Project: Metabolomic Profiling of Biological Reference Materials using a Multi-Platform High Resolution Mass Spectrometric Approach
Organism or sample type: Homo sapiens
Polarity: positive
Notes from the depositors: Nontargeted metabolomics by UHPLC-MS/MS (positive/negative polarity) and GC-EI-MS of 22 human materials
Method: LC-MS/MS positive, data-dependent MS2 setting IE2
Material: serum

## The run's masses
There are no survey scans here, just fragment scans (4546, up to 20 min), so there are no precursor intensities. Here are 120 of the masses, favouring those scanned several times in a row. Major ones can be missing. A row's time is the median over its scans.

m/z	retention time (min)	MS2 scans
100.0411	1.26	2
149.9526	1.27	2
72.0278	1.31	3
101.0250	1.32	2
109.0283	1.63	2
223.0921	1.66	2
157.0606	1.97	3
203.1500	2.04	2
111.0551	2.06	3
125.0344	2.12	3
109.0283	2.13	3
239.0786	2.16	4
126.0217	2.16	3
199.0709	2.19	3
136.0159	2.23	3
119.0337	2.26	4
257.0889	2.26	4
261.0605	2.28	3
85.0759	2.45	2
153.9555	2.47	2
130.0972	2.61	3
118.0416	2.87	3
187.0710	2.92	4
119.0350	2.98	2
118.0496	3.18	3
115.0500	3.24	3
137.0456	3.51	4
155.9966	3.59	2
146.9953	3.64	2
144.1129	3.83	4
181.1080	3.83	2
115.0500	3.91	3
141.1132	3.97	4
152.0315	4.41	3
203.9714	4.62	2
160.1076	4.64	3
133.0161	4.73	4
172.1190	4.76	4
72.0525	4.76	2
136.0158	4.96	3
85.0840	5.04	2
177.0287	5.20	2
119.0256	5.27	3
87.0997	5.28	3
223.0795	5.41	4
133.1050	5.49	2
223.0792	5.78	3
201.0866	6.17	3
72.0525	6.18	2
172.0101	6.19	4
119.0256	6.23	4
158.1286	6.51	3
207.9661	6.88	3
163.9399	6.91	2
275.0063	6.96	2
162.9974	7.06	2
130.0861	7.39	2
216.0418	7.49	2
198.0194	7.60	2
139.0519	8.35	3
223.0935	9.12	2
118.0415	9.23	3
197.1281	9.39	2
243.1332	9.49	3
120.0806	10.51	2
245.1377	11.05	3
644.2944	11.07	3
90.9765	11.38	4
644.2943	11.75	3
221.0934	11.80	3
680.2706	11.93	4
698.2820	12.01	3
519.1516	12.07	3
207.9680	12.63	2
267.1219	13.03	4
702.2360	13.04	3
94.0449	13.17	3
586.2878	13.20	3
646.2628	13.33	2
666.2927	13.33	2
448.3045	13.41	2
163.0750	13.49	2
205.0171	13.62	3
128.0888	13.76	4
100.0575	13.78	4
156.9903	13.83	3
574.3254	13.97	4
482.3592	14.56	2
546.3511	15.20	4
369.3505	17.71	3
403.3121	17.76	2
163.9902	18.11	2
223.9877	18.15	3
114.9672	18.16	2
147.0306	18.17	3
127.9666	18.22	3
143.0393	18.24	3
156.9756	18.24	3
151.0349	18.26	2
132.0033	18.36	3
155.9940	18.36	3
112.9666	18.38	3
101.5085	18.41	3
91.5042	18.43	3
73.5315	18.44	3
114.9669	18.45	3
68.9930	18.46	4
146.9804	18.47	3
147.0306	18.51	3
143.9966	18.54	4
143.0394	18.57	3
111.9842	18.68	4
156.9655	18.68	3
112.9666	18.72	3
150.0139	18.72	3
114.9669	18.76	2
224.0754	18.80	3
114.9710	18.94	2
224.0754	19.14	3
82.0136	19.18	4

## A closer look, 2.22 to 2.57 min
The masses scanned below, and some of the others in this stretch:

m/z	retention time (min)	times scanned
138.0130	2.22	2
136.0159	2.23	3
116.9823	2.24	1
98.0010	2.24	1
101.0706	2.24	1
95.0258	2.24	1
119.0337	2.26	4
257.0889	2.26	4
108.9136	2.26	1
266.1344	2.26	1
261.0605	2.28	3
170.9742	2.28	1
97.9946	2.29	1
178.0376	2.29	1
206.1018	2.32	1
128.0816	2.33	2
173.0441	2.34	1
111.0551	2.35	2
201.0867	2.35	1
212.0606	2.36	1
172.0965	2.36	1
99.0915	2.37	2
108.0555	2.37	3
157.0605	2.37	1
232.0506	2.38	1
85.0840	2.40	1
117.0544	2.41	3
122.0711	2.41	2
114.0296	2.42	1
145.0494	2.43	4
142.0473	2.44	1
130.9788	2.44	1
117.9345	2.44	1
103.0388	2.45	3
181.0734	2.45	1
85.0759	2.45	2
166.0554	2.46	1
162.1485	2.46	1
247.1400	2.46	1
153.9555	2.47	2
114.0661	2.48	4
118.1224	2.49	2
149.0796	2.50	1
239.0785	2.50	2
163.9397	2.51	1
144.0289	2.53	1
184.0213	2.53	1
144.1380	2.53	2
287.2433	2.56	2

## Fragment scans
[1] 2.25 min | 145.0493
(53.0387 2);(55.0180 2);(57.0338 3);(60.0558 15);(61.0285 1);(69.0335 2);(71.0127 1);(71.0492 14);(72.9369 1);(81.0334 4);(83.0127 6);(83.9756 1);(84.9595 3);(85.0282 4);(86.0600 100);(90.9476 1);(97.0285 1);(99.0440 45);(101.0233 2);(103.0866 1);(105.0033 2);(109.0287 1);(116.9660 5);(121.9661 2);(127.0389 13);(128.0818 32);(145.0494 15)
The ion is C6H9O4+.

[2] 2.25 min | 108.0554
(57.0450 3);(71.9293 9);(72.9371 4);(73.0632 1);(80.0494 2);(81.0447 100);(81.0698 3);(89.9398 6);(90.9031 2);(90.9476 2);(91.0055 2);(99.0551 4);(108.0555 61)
Likely formula C5H5N3 ([M+H]+, ion C5H6N3+).
Chance of each structure for C5H5N3 [M+H]+:
  2-(1H-pyrazol-5-yl)acetonitrile, N#CCc1ccn[nH]1 (7%)
  2-(1H-imidazol-5-yl)acetonitrile, N#CCc1cnc[nH]1 (7%)
  something else (86%)
Peak formulas, by exact mass:
  108.0555 C5H6N3+ (precursor)
  81.0447 C4H5N2+

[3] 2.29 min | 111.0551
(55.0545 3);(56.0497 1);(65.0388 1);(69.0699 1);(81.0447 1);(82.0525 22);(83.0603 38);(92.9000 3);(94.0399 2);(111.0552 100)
[M+H]+ of C5H6N2O, probably Imidazole-4-acetaldehyde, O=CCc1c[nH]cn1.
Chance of each structure for C5H6N2O [M+H]+:
  Imidazole-4-acetaldehyde, O=CCc1c[nH]cn1 (74%)
  something else (26%)
Peak formulas, by exact mass:
  111.0552 C5H7N2O+ (precursor)
  83.0603 C4H7N2+
  55.0545 C4H7+

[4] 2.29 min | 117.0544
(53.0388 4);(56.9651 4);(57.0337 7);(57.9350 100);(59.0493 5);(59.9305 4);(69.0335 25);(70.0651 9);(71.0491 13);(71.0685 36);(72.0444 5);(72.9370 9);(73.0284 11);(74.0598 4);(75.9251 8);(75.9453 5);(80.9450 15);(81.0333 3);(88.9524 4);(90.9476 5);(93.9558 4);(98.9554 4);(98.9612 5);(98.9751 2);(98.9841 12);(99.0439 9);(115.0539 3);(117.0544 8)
Likely formula C5H8O3 ([M+H]+, ion C5H9O3+).

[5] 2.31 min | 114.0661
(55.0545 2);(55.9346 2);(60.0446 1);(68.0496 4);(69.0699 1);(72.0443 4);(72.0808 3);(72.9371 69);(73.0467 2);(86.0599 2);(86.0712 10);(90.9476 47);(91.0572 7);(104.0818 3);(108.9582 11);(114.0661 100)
The ion is C4H8N3O+. This scan alone may not settle the call. Some main peaks are unassigned, so the spectrum may be mixed.

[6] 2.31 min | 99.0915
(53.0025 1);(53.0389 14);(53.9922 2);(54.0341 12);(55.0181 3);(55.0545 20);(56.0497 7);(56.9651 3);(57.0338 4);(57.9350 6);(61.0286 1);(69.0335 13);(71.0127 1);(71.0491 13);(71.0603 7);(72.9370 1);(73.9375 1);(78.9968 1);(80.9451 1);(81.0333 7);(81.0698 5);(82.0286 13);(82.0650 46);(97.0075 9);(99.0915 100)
Likely formula C5H10N2 ([M+H]+, ion C5H11N2+).
Peak formulas, by exact mass:
  99.0915 C5H11N2+ (precursor)
  82.0650 C5H8N+
  71.0603 C3H7N2+
  56.0497 C3H6N+
  55.0545 C4H7+
  54.0341 C3H4N+
  53.0389 C4H5+

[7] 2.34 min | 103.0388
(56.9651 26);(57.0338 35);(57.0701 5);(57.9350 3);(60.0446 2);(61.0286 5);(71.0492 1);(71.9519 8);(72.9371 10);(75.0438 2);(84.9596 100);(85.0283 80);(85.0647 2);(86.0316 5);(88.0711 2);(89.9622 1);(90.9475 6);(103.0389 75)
Likely formula C4H6O3 ([M+H]+, ion C4H7O3+).

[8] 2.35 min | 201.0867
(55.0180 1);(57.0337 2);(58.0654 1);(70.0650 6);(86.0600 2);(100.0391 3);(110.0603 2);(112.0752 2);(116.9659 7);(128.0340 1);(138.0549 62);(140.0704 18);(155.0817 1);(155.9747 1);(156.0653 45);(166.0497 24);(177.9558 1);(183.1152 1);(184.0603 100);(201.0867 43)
The ion is C8H13N2O4+.
Peak formulas, by exact mass:
  201.0867 C8H13N2O4+ (precursor)
  184.0603 C8H10NO4+
  166.0497 C8H8NO3+
  156.0653 C7H10NO3+
  140.0704 C7H10NO2+
  138.0549 C7H8NO2+
  70.0650 C4H8N+

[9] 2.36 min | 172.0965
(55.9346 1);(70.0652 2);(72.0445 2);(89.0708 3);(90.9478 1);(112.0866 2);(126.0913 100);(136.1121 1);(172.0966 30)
The ion is C8H14NO3+.
Peak formulas, by exact mass:
  172.0966 C8H14NO3+ (precursor)
  126.0913 C7H12NO+

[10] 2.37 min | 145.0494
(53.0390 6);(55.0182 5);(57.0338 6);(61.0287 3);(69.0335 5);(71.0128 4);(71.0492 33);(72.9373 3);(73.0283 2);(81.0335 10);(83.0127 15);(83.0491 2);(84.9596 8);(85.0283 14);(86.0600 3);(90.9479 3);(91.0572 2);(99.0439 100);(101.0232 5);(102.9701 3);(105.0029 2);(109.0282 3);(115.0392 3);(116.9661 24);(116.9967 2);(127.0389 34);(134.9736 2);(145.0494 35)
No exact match. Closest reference: Monomethyl glutaric acid, COC(=O)CCCC(=O)O ([M+H-H2O]+ 129.0546), shifted by +15.9949 (+O). (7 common, 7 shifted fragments) That gives C6H9O4+. The formula is firmer than the structure.
Peak formulas, by exact mass:
  145.0494 C6H9O4+ (precursor)
  127.0389 C6H7O3+
  115.0392 C5H7O3+
  101.0232 C4H5O3+
  99.0439 C5H7O2+
  85.0283 C4H5O2+
  83.0491 C5H7O+
  81.0335 C5H5O+
  73.0283 C3H5O2+
  71.0492 C4H7O+
  71.0128 C3H3O2+
  69.0335 C4H5O+
  61.0287 C2H5O2+
  57.0338 C3H5O+
  55.0182 C3H3O+
  53.0390 C4H5+

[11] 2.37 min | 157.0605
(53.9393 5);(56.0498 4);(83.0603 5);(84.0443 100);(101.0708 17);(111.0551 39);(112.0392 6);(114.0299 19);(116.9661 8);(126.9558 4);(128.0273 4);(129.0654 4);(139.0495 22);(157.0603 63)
The ion is C6H9N2O3+.
Peak formulas, by exact mass:
  157.0603 C6H9N2O3+ (precursor)
  139.0495 C6H7N2O2+
  129.0654 C5H9N2O2+
  112.0392 C5H6NO2+
  111.0551 C5H7N2O+
  101.0708 C4H9N2O+
  84.0443 C4H6NO+
  83.0603 C4H7N2+

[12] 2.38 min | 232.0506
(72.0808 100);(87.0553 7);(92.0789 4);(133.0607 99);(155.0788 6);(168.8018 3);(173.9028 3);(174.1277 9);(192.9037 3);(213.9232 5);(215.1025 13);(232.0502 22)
Low-mass fragments fit 87.0553 C3H7N2O+. Formula: undetermined. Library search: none.

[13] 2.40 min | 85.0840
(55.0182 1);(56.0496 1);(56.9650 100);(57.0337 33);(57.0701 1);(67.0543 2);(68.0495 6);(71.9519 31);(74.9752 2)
The ion is C5H10N+. What was isolated is the M+1 isotope of that ion.

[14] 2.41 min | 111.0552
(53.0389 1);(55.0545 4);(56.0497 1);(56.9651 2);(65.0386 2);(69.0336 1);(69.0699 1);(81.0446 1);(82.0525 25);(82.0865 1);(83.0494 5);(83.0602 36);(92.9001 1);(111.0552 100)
Likely formula C5H6N2O ([M+H]+, ion C5H7N2O+). Likely class: Azoles.
Chance of each structure for C5H6N2O [M+H]+:
  Imidazole-4-acetaldehyde, O=CCc1c[nH]cn1 (41%)
  1,2-dihydropyrazine-2-carbaldehyde, O=CC1C=NC=CN1 (4%)
  something else (55%)
Peak formulas, by exact mass:
  111.0552 C5H7N2O+ (precursor)
  83.0602 C4H7N2+
  55.0545 C4H7+

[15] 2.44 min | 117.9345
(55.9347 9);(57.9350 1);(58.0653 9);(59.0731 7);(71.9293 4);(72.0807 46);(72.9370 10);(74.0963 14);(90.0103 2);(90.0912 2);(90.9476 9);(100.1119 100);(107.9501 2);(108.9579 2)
Formula: undetermined. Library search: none.

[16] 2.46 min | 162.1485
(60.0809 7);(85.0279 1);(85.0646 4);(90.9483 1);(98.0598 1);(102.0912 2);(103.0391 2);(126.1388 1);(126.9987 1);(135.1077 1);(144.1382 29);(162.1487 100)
Ion formula probably C8H20NO2+.
Peak formulas, by exact mass:
  162.1487 C8H20NO2+ (precursor)
  144.1382 C8H18NO+
  102.0912 C5H12NO+
  85.0646 C5H9O+
  60.0809 C3H10N+

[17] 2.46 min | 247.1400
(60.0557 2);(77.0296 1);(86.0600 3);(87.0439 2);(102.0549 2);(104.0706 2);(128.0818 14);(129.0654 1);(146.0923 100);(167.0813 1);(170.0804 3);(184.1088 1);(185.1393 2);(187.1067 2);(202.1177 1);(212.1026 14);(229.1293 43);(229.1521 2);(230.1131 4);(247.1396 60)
Likely formula C9H18N4O4 ([M+H]+, ion C9H19N4O4+).
Peak formulas, by exact mass:
  247.1396 C9H19N4O4+ (precursor)
  229.1293 C9H17N4O3+
  212.1026 C9H14N3O3+
  146.0923 C5H12N3O2+
  128.0818 C5H10N3O+

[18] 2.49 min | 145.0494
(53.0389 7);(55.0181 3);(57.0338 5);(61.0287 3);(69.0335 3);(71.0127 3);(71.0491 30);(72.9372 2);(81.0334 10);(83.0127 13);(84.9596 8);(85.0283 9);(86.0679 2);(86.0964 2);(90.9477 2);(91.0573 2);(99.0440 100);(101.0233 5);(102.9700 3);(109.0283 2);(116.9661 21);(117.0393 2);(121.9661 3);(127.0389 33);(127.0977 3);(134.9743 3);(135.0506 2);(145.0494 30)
The ion is C6H9O4+.
Peak formulas, by exact mass:
  145.0494 C6H9O4+ (precursor)
  127.0389 C6H7O3+
  101.0233 C4H5O3+
  99.0440 C5H7O2+
  85.0283 C4H5O2+
  83.0127 C4H3O2+
  81.0334 C5H5O+
  71.0491 C4H7O+
  57.0338 C3H5O+
  53.0389 C4H5+

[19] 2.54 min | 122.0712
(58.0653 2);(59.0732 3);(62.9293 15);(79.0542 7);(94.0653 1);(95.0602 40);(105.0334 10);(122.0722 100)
The ion is C6H8N3+.
Peak formulas, by exact mass:
  122.0722 C6H8N3+ (precursor)
  95.0602 C5H7N2+

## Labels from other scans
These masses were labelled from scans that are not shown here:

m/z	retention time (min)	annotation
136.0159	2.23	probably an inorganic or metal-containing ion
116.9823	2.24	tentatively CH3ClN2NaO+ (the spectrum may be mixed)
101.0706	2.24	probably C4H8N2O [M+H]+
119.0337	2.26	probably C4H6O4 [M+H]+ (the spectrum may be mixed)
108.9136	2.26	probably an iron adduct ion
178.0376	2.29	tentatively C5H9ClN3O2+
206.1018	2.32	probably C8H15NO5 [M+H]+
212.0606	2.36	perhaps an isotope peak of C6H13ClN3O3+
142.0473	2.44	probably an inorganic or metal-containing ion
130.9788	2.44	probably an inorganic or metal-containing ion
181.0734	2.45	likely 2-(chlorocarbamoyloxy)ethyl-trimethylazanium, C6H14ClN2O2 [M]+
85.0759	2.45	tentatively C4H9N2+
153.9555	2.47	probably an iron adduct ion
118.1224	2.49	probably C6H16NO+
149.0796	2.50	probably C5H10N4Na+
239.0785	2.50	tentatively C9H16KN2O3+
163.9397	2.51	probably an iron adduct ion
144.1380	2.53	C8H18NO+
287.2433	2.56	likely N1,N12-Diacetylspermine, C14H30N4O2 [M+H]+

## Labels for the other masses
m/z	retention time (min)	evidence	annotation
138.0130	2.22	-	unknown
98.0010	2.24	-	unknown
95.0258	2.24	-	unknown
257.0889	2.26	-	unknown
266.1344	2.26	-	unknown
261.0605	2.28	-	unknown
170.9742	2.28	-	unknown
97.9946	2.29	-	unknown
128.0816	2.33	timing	probably [M+NH4]+ of the molecule that gives 111.0551 (likely Imidazole-4-acetaldehyde)
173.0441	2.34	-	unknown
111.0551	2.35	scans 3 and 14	likely Imidazole-4-acetaldehyde, C5H6N2O [M+H]+
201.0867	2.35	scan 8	C8H13N2O4+
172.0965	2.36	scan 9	C8H14NO3+
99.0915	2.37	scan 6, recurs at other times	probably C5H10N2 [M+H]+ (perhaps background, or a peak's tail)
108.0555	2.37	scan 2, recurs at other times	probably C5H5N3 [M+H]+ (perhaps background, or a peak's tail)
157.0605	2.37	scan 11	C6H9N2O3+
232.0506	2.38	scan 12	unknown
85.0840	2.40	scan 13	perhaps an isotope peak of C5H10N+
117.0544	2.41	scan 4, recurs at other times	probably C5H8O3 [M+H]+ (perhaps background, or a peak's tail)
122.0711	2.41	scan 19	C6H8N3+
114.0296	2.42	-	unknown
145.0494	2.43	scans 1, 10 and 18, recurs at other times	probably C6H9O4+ (perhaps background, or a peak's tail)
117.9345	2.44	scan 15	unknown
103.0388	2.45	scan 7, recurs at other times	probably C4H6O3 [M+H]+ (perhaps background, or a peak's tail)
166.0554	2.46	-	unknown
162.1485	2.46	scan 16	tentatively C8H20NO2+
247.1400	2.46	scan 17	probably C9H18N4O4 [M+H]+
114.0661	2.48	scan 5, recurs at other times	probably C4H8N3O+ (the spectrum may be mixed) (perhaps background, or a peak's tail)
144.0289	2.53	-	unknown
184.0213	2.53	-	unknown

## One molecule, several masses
- At 2.35 min, 2 masses probably come from one molecule, likely Imidazole-4-acetaldehyde (C5H6N2O): 111.0551 [M+H]+ and 128.0816 [M+NH4]+.